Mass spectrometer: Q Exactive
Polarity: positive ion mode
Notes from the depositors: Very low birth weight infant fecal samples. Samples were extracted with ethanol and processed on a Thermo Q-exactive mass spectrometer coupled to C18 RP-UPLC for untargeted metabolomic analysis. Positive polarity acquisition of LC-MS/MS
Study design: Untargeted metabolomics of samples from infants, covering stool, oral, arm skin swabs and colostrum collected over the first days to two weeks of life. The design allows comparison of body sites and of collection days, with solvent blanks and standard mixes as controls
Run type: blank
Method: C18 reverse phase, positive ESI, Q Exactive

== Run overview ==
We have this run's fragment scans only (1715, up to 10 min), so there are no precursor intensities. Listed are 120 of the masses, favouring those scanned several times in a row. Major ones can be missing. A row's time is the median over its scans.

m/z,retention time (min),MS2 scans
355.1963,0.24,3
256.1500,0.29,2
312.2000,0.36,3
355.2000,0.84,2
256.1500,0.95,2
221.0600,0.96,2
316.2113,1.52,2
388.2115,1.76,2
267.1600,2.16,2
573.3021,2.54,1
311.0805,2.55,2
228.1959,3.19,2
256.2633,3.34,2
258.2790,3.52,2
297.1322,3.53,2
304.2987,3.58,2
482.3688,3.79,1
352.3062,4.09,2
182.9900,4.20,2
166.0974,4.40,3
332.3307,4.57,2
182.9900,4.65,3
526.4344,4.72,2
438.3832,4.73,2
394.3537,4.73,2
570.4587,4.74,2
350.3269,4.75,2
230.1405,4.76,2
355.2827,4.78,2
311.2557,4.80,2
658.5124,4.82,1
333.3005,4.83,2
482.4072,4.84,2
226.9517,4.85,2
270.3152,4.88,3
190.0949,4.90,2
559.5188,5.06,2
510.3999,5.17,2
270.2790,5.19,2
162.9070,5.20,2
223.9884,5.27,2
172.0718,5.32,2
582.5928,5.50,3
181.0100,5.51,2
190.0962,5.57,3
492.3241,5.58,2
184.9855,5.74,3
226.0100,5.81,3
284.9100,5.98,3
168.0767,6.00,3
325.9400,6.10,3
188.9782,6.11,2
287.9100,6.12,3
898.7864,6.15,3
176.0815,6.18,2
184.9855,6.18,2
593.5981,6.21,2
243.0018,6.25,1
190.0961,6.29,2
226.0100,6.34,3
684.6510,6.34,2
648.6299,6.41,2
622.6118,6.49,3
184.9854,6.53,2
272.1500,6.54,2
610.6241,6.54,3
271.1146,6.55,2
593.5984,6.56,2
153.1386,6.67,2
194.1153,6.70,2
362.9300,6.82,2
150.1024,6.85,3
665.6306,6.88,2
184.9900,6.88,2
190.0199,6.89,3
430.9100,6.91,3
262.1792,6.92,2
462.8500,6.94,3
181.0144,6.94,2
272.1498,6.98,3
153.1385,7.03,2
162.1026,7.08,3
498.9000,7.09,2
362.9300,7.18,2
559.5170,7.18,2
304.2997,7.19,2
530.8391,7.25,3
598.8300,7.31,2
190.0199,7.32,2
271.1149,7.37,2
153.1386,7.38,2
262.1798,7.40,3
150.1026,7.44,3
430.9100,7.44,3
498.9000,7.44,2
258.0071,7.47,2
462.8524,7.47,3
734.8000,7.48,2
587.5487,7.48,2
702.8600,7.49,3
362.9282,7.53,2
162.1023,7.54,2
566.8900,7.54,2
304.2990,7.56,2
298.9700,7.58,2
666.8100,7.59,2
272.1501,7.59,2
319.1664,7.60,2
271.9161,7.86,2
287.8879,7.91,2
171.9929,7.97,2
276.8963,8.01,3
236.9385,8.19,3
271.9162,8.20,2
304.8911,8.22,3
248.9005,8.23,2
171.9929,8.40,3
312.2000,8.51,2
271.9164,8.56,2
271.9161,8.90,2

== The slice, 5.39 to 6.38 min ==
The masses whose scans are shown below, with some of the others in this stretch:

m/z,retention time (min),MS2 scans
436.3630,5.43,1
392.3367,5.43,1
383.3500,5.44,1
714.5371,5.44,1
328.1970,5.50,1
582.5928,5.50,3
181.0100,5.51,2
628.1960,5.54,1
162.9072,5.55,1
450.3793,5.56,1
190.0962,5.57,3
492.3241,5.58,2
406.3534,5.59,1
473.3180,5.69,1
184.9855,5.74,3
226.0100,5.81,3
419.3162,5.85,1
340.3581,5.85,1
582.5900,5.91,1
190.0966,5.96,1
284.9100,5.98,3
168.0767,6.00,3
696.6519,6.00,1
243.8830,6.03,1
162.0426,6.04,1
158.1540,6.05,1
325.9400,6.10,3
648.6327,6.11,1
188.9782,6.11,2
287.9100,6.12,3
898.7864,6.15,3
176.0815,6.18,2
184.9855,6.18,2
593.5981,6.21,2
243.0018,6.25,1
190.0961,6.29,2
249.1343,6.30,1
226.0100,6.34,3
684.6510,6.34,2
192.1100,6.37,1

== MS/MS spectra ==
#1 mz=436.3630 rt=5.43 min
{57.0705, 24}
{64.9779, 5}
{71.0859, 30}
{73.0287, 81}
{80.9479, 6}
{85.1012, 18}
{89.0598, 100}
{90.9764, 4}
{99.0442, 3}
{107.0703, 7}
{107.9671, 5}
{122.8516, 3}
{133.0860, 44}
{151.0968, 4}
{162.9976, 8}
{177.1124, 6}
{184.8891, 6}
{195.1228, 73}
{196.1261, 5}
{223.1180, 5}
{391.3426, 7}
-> Likely formula C23H46O6 ([M+NH4]+, ion C23H50NO6+). Confidence 0.90.
Assigned peaks:
- 391.3426 = C22H47O5+ loss of CH3NO
- 223.1180 = C9H19O6+
- 195.1228 = C8H19O5+
- 107.0703 = C4H11O3+
- 85.1012 = C6H13+
- 73.0287 = C3H5O2+
- 71.0859 = C5H11+
- 57.0705 = C4H9+
Candidates for C23H46O6 [M+NH4]+, with the chance of each:
- 0.21 CCCCCCCCCCCCCCOCCOCCOCCOCCOC=O (in silico)
- 0.79 not listed

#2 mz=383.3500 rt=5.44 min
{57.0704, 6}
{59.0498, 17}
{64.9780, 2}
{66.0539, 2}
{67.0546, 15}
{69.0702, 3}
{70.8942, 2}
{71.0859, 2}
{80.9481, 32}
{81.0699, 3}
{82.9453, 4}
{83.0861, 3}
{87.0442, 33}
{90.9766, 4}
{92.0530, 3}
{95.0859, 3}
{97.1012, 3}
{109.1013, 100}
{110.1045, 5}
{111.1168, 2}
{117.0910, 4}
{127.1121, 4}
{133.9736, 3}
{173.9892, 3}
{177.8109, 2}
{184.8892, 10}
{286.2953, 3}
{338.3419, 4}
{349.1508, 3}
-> Likely formula C24H46O3 ([M+H]+, ion C24H47O3+). Confidence 0.83.
Assigned peaks:
- 127.1121 = C8H15O+
- 109.1013 = C8H13+
- 87.0442 = C4H7O2+
- 67.0546 = C5H7+
- 59.0498 = C3H7O+
- 57.0704 = C4H9+

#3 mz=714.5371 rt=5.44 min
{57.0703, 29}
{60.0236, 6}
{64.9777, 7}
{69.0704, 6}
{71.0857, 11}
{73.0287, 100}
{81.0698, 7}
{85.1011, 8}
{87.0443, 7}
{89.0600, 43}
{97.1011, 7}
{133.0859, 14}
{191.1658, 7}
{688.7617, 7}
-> Likely formula C36H72O12 ([M+NH4]+, ion C36H76NO12+). Confidence 0.95.
Assigned peaks:
- 133.0859 = C6H13O3+
- 97.1011 = C7H13+
- 89.0600 = C4H9O2+
- 87.0443 = C4H7O2+
- 85.1011 = C6H13+
- 81.0698 = C6H9+
- 73.0287 = C3H5O2+
- 71.0857 = C5H11+
- 69.0704 = C5H9+
- 57.0703 = C4H9+

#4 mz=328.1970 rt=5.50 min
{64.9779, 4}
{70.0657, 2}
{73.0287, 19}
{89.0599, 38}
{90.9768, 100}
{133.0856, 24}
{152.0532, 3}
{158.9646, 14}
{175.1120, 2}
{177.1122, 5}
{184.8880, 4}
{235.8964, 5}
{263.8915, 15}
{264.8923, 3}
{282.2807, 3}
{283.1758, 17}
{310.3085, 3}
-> Ion formula C13H30NO8+; adduct and structure open. This scan alone may not settle the call. Some main peaks are unassigned, so the spectrum may be mixed.

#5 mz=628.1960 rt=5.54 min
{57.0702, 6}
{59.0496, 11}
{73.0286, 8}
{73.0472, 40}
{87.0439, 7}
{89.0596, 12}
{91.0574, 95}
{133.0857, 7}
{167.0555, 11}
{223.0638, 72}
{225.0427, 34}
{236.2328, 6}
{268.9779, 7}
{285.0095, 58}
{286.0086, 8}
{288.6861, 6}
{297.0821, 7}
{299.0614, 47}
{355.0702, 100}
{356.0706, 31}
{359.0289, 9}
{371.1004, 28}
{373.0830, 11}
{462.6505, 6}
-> Likely siloxane background ion. Confidence 0.95.

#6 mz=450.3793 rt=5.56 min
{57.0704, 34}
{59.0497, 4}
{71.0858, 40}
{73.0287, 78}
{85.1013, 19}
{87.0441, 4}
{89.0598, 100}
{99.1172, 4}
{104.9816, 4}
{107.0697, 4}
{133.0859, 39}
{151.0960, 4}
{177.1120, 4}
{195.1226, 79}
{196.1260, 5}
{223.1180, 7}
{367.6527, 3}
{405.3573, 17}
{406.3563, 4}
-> Likely formula C24H48O6 ([M+NH4]+, ion C24H52NO6+). Confidence 0.98.
Assigned peaks:
- 405.3573 = C23H49O5+ loss of CH3NO
- 223.1180 = C9H19O6+
- 195.1226 = C8H19O5+
- 151.0960 = C6H15O4+
- 107.0697 = C4H11O3+
- 85.1013 = C6H13+
- 73.0287 = C3H5O2+
- 71.0858 = C5H11+
- 57.0704 = C4H9+
Candidates for C24H48O6 [M+NH4]+, with the chance of each:
- 0.20 CCCCCCCCCCCCCCCOCCOCCOCCOCCOC=O (in silico)
- 0.80 not listed

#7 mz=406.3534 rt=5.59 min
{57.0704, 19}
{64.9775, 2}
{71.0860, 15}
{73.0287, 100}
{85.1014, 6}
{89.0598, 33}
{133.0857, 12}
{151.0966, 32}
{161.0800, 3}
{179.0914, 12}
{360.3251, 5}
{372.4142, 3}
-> Likely formula C22H44O5 ([M+NH4]+, ion C22H48NO5+). Confidence 0.92.
Assigned peaks:
- 179.0914 = C7H15O5+
- 151.0966 = C6H15O4+
- 85.1014 = C6H13+
- 73.0287 = C3H5O2+
- 71.0860 = C5H11+
- 57.0704 = C4H9+
Candidates for C22H44O5 [M+NH4]+, with the chance of each:
- 0.16 CCCCCCCCCCCCCCCOCCOCCOCCOC=O (in silico)
- 0.84 not listed

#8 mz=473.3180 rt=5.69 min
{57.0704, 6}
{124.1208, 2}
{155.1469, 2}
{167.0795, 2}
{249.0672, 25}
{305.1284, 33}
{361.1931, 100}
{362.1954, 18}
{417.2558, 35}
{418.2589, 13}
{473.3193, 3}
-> Likely formula C29H45O3P ([M+H]+, ion C29H46O3P+). Confidence 0.94. Class: Benzene and substituted derivatives.
Assigned peaks:
- 473.3193 = C29H46O3P+ (precursor)
- 417.2558 = C25H38O3P+ loss of C4H8
- 361.1931 = C21H30O3P+ loss of C8H16
- 305.1284 = C17H22O3P+ loss of C12H24
- 249.0672 = C13H14O3P+
- 57.0704 = C4H9+
Candidates for C29H45O3P [M+H]+, with the chance of each:
- 0.25 CC(C)(C)c1ccc(OP(C)(=O)Oc2ccc(C(C)(C)C)cc2C(C)(C)C)c(C(C)(C)C)c1
- 0.14 bis(2,4-ditert-butylphenyl) methyl phosphite, COP(Oc1ccc(C(C)(C)C)cc1C(C)(C)C)Oc1ccc(C(C)(C)C)cc1C(C)(C)C
- 0.11 Cc1cc(C(C)(C)C)c(OP(O)Oc2ccc(C(C)(C)C)cc2C(C)(C)C)c(C(C)(C)C)c1
- 0.50 not listed

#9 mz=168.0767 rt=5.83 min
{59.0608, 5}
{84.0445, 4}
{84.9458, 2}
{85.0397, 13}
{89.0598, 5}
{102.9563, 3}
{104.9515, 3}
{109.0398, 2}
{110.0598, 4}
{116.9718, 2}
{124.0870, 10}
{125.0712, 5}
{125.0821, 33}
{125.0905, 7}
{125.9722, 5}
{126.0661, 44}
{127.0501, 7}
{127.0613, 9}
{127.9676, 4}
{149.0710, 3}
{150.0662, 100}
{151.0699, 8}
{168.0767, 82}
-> Likely formula C7H9N3O2 ([M+H]+, ion C7H10N3O2+). Confidence 0.95.
Assigned peaks:
- 168.0767 = C7H10N3O2+ (precursor)
- 150.0662 = C7H8N3O+ loss of H2O
- 127.0501 = C5H7N2O2+ loss of C2H3N
- 126.0661 = C5H8N3O+ loss of C2H2O
- 125.0712 = C6H9N2O+ loss of HNCO
- 124.0870 = C6H10N3+ loss of CO2
- 85.0397 = C3H5N2O+ loss of C4H5NO
- 84.0445 = C4H6NO+ loss of C3H4N2O
- 59.0608 = C2H7N2+ loss of C5H3NO2
Candidates for C7H9N3O2 [M+H]+, with the chance of each:
- 0.06 N-(6-methoxypyrimidin-4-yl)acetamide, COc1cc(NC(C)=O)ncn1
- 0.04 CC(=O)c1c(N)nc(C)[nH]c1=O (in silico)
- 0.03 N-(2-methyl-6-oxo-1H-pyrimidin-4-yl)acetamide, CC(=O)Nc1cc(=O)[nH]c(C)n1 (in silico)
- 0.87 not listed

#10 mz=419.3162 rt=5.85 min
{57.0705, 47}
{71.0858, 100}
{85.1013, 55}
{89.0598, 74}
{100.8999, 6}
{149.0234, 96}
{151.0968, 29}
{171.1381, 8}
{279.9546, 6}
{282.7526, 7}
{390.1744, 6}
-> Formula C26H42O4 ([M+H]+), rings plus double bonds: 6. No structure assigned.
Assigned peaks:
- 171.1381 = C10H19O2+
- 151.0968 = C6H15O4+
- 149.0234 = C8H5O3+
- 85.1013 = C6H13+
- 71.0858 = C5H11+
- 57.0705 = C4H9+

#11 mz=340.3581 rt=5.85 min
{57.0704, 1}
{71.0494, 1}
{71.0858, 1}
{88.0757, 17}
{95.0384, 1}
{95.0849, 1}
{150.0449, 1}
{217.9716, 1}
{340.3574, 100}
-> Likely formula C22H45NO ([M+H]+, ion C22H46NO+). Confidence 0.98.
Assigned peaks:
- 340.3574 = C22H46NO+ (precursor)
- 88.0757 = C4H10NO+
- 71.0858 = C5H11+
- 71.0494 = C4H7O+
- 57.0704 = C4H9+
Candidates for C22H45NO [M+H]+, with the chance of each:
- 0.47 N-octadecylbutanamide, CCCCCCCCCCCCCCCCCCNC(=O)CCC
- 0.04 2-methyl-N-octadecylpropanamide, CCCCCCCCCCCCCCCCCCNC(=O)C(C)C
- 0.49 not listed

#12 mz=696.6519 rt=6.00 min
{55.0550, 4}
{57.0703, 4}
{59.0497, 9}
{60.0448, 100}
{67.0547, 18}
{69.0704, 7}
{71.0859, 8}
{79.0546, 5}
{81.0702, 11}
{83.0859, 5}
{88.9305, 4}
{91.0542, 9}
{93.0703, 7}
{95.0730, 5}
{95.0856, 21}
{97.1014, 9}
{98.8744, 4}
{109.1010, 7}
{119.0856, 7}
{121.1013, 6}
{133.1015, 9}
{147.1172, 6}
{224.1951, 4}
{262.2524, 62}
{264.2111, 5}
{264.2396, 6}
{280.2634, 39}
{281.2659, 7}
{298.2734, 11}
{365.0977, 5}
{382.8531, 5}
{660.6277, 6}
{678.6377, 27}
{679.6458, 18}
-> Ion formula probably C43H86NO5+. Confidence 0.86.
Assigned peaks:
- 678.6377 = C43H84NO4+ loss of H2O
- 660.6277 = C43H82NO3+ loss of 2 H2O
- 298.2734 = C18H36NO2+
- 280.2634 = C18H34NO+
- 262.2524 = C18H32N+
- 147.1172 = C11H15+
- 133.1015 = C10H13+
- 121.1013 = C9H13+
- 119.0856 = C9H11+
- 109.1010 = C8H13+
- 97.1014 = C7H13+
- 95.0856 = C7H11+
- 93.0703 = C7H9+
- 91.0542 = C7H7+
- 83.0859 = C6H11+
- 81.0702 = C6H9+
- 79.0546 = C6H7+
- 71.0859 = C5H11+
- 69.0704 = C5H9+
- 67.0547 = C5H7+
- 60.0448 = C2H6NO+
- 59.0497 = C3H7O+
- 57.0703 = C4H9+
- 55.0550 = C4H7+

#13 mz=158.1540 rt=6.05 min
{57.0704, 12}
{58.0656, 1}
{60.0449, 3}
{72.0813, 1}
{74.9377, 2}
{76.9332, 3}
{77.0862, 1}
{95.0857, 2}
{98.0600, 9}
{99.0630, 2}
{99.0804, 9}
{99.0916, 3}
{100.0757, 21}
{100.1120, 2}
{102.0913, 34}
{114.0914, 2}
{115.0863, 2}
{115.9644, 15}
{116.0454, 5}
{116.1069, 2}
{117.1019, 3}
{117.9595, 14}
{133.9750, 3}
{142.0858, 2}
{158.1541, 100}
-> Likely formula C9H19NO ([M+H]+, ion C9H20NO+). Confidence 0.92.
Assigned peaks:
- 158.1541 = C9H20NO+ (precursor)
- 116.1069 = C6H14NO+ loss of C3H6
- 114.0914 = C6H12NO+ loss of C3H8
- 102.0913 = C5H12NO+ loss of C4H8
- 100.1120 = C6H14N+ loss of C3H6O
- 100.0757 = C5H10NO+ loss of C4H10
- 99.0804 = C6H11O+ loss of C3H9N
- 95.0857 = C7H11+
- 72.0813 = C4H10N+ loss of C5H10O
- 60.0449 = C2H6NO+ loss of C7H14
- 58.0656 = C3H8N+ loss of C6H12O
- 57.0704 = C4H9+ loss of C5H11NO

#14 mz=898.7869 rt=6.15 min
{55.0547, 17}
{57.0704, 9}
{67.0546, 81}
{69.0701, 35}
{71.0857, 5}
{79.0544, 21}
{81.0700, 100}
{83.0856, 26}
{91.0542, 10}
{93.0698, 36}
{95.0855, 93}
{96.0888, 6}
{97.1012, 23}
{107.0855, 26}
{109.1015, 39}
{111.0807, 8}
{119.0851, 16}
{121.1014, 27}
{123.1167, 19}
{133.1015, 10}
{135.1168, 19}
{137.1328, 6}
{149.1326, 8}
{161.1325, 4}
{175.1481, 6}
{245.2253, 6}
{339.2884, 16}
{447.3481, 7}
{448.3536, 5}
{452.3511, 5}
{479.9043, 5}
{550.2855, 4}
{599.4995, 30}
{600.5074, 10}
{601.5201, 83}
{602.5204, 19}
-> Lipid: TG 54:5 (C57H100O6, [M+NH4]+).
Assigned peaks:
- 601.5201 = C39H69O4+
- 452.3511 = C30H46NO2+
- 447.3481 = C28H47O4+
- 339.2884 = C21H39O3+
- 245.2253 = C18H29+
- 175.1481 = C13H19+
- 161.1325 = C12H17+
- 149.1326 = C11H17+
- 137.1328 = C10H17+
- 135.1168 = C10H15+
- 133.1015 = C10H13+
- 123.1167 = C9H15+
- 121.1014 = C9H13+
- 119.0851 = C9H11+
- 111.0807 = C7H11O+
- 109.1015 = C8H13+
- 107.0855 = C8H11+
- 97.1012 = C7H13+
- 95.0855 = C7H11+
- 93.0698 = C7H9+
- 91.0542 = C7H7+
- 83.0856 = C6H11+
- 81.0700 = C6H9+
- 79.0544 = C6H7+
- 71.0857 = C5H11+
- 69.0701 = C5H9+
- 67.0546 = C5H7+
- 57.0704 = C4H9+
- 55.0547 = C4H7+

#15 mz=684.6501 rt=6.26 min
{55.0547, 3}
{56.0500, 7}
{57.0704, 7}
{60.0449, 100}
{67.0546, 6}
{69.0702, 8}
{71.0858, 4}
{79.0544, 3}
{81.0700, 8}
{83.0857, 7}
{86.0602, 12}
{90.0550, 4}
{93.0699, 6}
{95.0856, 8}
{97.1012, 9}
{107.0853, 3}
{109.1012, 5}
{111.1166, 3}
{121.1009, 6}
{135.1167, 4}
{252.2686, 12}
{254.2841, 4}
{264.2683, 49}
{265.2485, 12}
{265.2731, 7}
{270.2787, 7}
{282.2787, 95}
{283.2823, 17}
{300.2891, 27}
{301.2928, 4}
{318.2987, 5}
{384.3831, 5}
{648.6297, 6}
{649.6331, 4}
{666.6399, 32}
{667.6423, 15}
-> Ion formula C42H86NO5+; adduct and structure open. Confidence 1.00.
Assigned peaks:
- 666.6399 = C42H84NO4+ loss of H2O
- 648.6297 = C42H82NO3+ loss of 2 H2O
- 384.3831 = C24H50NO2+
- 318.2987 = C18H40NO3+
- 300.2891 = C18H38NO2+
- 282.2787 = C18H36NO+
- 270.2787 = C17H36NO+
- 264.2683 = C18H34N+
- 254.2841 = C17H36N+
- 252.2686 = C17H34N+
- 135.1167 = C10H15+
- 121.1009 = C9H13+
- 109.1012 = C8H13+
- 97.1012 = C7H13+
- 95.0856 = C7H11+
- 93.0699 = C7H9+
- 90.0550 = C3H8NO2+
- 86.0602 = C4H8NO+
- 83.0857 = C6H11+
- 81.0700 = C6H9+
- 71.0858 = C5H11+
- 69.0702 = C5H9+
- 67.0546 = C5H7+
- 60.0449 = C2H6NO+
- 57.0704 = C4H9+
- 56.0500 = C3H6N+

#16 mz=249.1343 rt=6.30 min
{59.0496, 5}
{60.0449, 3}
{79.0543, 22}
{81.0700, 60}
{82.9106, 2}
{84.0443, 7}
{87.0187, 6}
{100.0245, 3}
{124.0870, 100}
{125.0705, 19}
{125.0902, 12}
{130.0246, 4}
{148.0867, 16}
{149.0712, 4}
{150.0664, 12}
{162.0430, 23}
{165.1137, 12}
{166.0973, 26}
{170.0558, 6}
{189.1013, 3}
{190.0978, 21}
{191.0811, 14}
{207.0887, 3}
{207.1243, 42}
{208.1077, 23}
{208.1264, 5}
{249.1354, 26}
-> Ion formula C12H17N4O2+; adduct and structure open. This ion alone may not settle the call. Confidence 0.92.
Assigned peaks:
- 249.1354 = C12H17N4O2+ (precursor)
- 208.1077 = C10H14N3O2+ loss of C2H3N
- 207.1243 = C10H15N4O+ loss of C2H2O
- 191.0811 = C10H11N2O2+ loss of C2H6N2
- 190.0978 = C10H12N3O+ loss of C2H5NO
- 166.0973 = C8H12N3O+ loss of C4H5NO
- 165.1137 = C8H13N4+ loss of C4H4O2
- 162.0430 = C8H6N2O2+•
- 150.0664 = C7H8N3O+ loss of C5H9NO
- 149.0712 = C8H9N2O+ loss of C4H8N2O
- 148.0867 = C8H10N3+ loss of C4H7NO2
- 125.0705 = C6H9N2O+ loss of C6H8N2O
- 124.0870 = C6H10N3+ loss of C6H7NO2
- 87.0187 = C2H3N2O2+ loss of C10H14N2
- 84.0443 = C4H6NO+ loss of C8H11N3O
- 81.0700 = C6H9+ loss of C6H8N4O2
- 79.0543 = C6H7+ loss of C6H10N4O2
- 59.0496 = C3H7O+ loss of C9H10N4O

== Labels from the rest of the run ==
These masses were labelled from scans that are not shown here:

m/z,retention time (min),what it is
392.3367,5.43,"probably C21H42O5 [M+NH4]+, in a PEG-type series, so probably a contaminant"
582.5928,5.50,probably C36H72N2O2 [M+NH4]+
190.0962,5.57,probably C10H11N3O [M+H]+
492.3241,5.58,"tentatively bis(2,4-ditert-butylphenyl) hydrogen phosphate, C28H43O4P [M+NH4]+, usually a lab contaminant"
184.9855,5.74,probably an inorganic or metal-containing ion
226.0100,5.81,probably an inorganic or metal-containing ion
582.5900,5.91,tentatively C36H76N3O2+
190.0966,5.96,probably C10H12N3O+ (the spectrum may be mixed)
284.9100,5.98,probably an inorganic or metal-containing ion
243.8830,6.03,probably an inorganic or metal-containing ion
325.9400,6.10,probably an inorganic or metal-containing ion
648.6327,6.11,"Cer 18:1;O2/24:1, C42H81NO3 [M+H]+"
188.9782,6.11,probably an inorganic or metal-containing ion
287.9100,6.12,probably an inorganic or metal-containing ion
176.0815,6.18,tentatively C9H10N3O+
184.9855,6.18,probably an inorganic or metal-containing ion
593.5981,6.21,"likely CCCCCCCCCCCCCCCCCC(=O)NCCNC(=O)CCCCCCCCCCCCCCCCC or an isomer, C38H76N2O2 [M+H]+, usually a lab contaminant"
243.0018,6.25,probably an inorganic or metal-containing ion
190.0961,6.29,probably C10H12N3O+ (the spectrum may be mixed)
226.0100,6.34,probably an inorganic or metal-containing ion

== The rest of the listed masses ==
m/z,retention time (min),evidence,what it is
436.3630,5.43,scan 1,"probably C23H46O6 [M+NH4]+, in a PEG-type series, so probably a contaminant"
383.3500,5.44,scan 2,probably C24H46O3 [M+H]+
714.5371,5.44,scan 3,probably C36H72O12 [M+NH4]+
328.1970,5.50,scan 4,probably C13H30NO8+ (the spectrum may be mixed)
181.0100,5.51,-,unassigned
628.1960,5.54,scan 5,probably a siloxane background ion
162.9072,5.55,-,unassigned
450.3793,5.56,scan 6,probably C24H48O6 [M+NH4]+
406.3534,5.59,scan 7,probably C22H44O5 [M+NH4]+
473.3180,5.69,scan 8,probably C29H45O3P [M+H]+
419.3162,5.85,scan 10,probably C26H42O4 [M+H]+
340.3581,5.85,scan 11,probably C22H45NO [M+H]+
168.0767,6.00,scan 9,probably C7H9N3O2 [M+H]+
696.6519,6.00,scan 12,tentatively C43H86NO5+
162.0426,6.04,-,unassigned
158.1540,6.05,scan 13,probably C9H19NO [M+H]+
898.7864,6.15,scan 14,"TG 54:5, C57H100O6 [M+NH4]+"
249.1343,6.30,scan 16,probably C12H17N4O2+
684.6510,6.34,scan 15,C42H86NO5+
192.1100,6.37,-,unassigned